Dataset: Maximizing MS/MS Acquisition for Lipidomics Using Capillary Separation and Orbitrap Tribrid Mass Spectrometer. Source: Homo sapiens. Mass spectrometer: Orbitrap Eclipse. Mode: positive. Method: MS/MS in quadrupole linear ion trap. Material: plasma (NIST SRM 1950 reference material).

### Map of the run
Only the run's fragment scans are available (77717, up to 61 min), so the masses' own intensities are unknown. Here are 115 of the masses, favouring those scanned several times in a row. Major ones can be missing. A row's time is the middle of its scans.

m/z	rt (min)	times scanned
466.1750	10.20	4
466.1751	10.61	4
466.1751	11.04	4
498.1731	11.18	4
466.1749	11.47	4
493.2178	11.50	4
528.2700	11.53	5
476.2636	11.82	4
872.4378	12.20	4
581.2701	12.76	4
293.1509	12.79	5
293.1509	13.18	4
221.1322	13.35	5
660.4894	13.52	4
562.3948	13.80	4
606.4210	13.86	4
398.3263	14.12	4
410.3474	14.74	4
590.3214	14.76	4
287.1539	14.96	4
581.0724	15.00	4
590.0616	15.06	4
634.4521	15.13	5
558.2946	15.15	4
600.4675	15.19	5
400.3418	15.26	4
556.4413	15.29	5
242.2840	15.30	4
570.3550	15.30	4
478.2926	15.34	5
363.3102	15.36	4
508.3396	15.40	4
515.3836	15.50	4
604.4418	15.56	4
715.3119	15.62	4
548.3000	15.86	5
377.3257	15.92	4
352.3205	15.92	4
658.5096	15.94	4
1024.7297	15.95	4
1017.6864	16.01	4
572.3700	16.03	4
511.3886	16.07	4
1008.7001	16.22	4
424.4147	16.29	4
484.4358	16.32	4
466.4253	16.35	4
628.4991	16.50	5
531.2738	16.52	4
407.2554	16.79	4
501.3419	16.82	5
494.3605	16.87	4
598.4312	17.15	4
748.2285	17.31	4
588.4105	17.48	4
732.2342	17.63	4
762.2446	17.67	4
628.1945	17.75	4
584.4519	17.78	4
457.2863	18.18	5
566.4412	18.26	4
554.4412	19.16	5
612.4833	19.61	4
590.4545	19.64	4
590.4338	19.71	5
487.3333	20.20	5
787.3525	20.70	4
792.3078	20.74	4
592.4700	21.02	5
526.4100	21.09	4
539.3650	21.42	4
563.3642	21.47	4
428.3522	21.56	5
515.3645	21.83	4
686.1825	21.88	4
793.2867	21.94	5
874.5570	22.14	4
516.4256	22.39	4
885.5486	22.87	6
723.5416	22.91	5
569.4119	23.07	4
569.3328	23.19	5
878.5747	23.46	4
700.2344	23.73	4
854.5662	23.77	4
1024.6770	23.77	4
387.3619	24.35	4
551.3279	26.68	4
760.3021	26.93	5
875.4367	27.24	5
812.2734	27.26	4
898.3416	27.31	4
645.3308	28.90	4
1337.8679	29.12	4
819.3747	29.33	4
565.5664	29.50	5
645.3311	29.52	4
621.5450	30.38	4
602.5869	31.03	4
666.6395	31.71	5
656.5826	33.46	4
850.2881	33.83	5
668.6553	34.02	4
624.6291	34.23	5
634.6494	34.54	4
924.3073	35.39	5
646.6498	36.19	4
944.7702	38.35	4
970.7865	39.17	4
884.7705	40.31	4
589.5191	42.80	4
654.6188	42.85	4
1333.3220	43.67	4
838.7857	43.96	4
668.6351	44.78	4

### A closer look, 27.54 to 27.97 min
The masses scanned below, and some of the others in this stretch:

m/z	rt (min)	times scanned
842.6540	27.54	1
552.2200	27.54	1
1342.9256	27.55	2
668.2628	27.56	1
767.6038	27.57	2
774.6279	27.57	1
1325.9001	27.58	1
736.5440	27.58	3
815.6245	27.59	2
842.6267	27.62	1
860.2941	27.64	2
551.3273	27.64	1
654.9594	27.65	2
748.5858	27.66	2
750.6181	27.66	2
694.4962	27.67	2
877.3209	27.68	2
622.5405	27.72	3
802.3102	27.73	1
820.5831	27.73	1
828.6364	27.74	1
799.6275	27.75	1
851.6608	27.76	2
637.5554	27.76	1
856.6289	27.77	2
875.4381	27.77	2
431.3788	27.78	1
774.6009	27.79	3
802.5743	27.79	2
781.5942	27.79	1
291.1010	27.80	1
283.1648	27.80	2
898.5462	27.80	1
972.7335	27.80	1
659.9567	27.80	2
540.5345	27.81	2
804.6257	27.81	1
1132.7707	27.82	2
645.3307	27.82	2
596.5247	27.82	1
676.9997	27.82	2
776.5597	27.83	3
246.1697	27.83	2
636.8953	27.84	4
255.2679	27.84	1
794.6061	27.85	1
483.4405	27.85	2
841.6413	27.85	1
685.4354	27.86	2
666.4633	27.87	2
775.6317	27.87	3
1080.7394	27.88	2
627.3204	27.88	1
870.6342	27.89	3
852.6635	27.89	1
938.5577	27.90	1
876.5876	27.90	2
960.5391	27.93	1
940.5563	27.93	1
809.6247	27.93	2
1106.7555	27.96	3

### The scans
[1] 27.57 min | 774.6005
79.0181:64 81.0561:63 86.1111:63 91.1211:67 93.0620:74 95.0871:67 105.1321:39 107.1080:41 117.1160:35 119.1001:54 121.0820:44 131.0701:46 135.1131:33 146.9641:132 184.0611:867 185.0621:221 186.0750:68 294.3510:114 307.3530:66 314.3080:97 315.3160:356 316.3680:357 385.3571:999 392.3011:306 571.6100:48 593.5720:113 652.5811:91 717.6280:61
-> Probably PA 40:2, C43H81O8P, as [M+NH4]+.

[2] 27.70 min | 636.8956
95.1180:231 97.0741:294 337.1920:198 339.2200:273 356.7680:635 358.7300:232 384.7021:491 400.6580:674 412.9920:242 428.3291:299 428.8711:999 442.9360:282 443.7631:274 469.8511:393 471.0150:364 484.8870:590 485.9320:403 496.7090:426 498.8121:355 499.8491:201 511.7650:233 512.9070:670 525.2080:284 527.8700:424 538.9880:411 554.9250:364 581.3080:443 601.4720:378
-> Reads as inorganic or metal-containing ion. Estimated probability 0.65.

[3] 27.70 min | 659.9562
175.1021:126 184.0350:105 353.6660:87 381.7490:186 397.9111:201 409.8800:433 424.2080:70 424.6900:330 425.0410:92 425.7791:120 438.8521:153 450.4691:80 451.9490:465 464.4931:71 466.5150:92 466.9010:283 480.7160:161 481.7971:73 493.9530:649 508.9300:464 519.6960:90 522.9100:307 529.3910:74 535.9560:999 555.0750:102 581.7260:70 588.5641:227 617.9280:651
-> Reads as inorganic or metal-containing ion. Estimated probability 0.65.

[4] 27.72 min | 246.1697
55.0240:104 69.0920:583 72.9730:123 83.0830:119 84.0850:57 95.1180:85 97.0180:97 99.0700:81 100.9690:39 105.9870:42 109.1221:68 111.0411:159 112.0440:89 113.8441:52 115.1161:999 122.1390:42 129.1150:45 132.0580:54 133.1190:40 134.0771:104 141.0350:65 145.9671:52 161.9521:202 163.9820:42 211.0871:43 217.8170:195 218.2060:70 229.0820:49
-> Ion formula probably C12H24NO4+. Some main peaks are unassigned, so the spectrum may be mixed.

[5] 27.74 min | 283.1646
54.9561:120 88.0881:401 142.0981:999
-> Ion formula probably C14H23N2O4+. This scan alone may not settle the call. Estimated probability 0.68.
Possible structures for C7H11NO2 [2M+H]+ (probability):
1-morpholin-4-ylprop-2-en-1-one, C=CC(=O)N1CCOCC1 (0.24)
none of these (0.76)

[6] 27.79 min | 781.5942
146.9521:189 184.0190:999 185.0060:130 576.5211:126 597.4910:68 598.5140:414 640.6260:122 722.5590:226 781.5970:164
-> Ion formula probably C45H83NO7P+. What was isolated is the M+1 isotope of that ion.

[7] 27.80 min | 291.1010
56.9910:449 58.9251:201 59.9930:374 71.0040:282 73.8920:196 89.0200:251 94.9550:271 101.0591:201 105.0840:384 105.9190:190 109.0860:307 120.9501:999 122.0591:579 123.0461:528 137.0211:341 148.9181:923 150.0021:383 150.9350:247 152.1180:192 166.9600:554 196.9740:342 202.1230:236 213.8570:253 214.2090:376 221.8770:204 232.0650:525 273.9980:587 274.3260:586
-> No confident formula. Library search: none.

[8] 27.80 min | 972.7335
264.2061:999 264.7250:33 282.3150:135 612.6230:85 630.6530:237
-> Ion formula probably C54H102NO13+. This scan alone may not settle the call.

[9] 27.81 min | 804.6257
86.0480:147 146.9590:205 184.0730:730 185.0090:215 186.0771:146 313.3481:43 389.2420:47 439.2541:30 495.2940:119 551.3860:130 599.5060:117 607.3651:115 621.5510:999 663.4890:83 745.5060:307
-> A weak lead: PC O-40:5, C48H88NO7P, [M+H-H2O]+. Estimated probability 0.57.
Peaks:
184.0730 = C5H15NO4P+
551.3860 = C32H56O5P+

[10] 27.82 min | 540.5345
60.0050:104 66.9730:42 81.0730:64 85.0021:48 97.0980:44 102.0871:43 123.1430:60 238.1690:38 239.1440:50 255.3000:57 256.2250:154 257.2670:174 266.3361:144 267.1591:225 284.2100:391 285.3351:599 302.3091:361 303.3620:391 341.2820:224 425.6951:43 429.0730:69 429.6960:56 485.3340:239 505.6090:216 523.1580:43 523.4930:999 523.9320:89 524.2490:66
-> Ion formula probably C34H70NO3+. Some main peaks are unassigned, so the spectrum may be mixed.

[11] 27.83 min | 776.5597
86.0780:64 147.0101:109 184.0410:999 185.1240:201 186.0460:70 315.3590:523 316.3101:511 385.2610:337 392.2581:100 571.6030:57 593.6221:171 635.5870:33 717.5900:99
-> Ion formula probably C45H79NO7P+. This scan alone may not settle the call.

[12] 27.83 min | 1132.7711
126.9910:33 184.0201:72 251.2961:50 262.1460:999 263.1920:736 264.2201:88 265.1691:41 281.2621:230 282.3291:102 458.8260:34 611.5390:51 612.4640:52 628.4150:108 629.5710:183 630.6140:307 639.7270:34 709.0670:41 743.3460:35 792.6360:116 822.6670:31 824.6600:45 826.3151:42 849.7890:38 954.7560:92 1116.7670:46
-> Composition C60H110NO18+; not identified further. This scan alone may not settle the call.

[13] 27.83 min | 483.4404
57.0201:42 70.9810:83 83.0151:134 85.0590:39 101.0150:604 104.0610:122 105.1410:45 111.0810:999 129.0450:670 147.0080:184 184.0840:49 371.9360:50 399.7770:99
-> Composition C30H59O4+; not identified further. This scan alone may not settle the call.

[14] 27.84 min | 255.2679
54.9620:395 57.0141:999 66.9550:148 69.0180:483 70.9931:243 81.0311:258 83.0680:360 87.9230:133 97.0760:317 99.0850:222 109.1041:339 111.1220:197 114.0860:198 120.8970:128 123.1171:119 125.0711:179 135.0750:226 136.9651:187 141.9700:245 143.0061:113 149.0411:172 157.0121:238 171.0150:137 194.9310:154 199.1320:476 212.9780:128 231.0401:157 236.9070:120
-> No confident formula. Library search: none.

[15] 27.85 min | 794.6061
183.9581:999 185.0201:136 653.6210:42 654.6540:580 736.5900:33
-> Ion formula probably C46H85NO7P+. Some main peaks are unassigned, so the spectrum may be mixed.

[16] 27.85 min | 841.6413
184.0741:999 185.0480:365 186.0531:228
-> Ion formula probably C47H90N2O8P+.

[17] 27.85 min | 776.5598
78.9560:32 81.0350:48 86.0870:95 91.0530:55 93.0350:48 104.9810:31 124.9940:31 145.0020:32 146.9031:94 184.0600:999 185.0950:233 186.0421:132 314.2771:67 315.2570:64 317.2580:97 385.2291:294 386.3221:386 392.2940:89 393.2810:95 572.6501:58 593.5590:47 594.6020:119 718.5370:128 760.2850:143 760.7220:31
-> Probably PE 40:5, C45H80NO8P, as [M+H-H2O]+. Estimated probability 0.74.
Peaks:
91.0530 = C7H7+
184.0600 = C8H10NO4+
185.0950 = C13H13O+
392.2940 = C27H38NO+

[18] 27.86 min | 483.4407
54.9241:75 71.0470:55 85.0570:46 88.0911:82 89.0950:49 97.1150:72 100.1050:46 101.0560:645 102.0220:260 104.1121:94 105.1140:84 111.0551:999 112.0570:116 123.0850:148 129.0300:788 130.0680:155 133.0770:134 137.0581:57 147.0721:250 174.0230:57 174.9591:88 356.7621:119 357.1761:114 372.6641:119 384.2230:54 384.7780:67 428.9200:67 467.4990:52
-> Composition C30H59O4+; not identified further. This scan alone may not settle the call. Some main peaks are unassigned, so the spectrum may be mixed.

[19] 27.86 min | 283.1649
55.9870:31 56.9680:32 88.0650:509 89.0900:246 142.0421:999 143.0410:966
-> Ion formula probably C14H23N2O4+. This scan alone may not settle the call. Some main peaks are unassigned, so the spectrum may be mixed.

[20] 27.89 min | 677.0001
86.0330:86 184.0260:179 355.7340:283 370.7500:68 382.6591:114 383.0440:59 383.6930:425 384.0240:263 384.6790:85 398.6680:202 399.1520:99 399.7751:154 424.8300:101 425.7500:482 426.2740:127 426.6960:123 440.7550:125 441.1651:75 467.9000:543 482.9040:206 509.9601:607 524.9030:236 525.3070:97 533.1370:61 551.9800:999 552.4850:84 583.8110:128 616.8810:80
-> Reads as inorganic or metal-containing ion. Estimated probability 0.65.

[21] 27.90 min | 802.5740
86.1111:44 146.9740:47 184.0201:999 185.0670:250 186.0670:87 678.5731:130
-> Ion formula probably C47H81NO7P+. Some main peaks are unassigned, so the spectrum may be mixed.

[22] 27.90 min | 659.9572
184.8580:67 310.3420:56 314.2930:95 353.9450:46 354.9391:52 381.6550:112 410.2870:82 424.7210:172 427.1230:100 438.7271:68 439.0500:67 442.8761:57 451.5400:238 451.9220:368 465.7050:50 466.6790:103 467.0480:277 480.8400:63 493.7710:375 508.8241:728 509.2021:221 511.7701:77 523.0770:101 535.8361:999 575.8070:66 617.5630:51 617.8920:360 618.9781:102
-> Reads as inorganic or metal-containing ion. Estimated probability 0.65.

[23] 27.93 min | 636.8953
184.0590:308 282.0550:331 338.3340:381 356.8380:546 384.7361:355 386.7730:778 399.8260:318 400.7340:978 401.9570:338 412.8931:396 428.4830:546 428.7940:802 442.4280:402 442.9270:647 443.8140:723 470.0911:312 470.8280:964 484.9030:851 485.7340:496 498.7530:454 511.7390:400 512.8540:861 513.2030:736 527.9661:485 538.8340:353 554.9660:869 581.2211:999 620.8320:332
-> Reads as inorganic or metal-containing ion. Estimated probability 0.65.

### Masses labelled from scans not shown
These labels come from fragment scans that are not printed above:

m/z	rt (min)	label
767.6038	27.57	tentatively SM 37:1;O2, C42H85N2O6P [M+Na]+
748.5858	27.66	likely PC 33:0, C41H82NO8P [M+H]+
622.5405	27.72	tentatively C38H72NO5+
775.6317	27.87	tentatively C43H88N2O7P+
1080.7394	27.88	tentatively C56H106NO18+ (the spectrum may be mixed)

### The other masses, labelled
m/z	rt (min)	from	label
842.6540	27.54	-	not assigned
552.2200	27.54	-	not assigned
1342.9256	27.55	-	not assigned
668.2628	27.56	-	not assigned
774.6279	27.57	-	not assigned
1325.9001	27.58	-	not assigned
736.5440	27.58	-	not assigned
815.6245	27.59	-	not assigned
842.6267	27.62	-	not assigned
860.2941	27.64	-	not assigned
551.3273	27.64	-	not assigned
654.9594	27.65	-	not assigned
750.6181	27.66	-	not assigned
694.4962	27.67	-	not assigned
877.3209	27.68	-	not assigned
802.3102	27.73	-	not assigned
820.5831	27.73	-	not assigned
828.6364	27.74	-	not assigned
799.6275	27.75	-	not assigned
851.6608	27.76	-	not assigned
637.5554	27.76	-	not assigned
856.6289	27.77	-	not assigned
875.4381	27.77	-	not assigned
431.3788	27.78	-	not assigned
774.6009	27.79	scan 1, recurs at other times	likely PA 40:2, C43H81O8P [M+NH4]+ (perhaps background, or a peak's tail)
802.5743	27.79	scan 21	tentatively C47H81NO7P+ (the spectrum may be mixed)
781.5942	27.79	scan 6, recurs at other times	perhaps an isotope peak of C45H83NO7P+ (perhaps background, or a peak's tail)
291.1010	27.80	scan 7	not assigned
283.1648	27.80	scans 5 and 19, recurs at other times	tentatively C14H23N2O4+ (perhaps background, or a peak's tail)
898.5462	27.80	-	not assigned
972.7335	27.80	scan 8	tentatively C54H102NO13+
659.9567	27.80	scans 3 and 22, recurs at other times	probably an inorganic or metal-containing ion (perhaps background, or a peak's tail)
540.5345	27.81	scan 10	tentatively C34H70NO3+ (the spectrum may be mixed)
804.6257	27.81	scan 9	tentatively PC O-40:5, C48H88NO7P [M+H-H2O]+
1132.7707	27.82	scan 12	probably C60H110NO18+
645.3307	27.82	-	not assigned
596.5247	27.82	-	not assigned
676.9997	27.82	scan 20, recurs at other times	probably an inorganic or metal-containing ion (perhaps background, or a peak's tail)
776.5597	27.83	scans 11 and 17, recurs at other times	likely PE 40:5, C45H80NO8P [M+H-H2O]+ (perhaps background, or a peak's tail)
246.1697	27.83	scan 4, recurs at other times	tentatively C12H24NO4+ (the spectrum may be mixed) (perhaps background, or a peak's tail)
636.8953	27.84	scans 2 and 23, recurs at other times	probably an inorganic or metal-containing ion (perhaps background, or a peak's tail)
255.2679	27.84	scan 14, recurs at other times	not assigned (perhaps background, or a peak's tail)
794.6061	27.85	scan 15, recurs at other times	tentatively C46H85NO7P+ (the spectrum may be mixed) (perhaps background, or a peak's tail)
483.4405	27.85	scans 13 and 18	probably C30H59O4+
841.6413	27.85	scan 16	tentatively C47H90N2O8P+
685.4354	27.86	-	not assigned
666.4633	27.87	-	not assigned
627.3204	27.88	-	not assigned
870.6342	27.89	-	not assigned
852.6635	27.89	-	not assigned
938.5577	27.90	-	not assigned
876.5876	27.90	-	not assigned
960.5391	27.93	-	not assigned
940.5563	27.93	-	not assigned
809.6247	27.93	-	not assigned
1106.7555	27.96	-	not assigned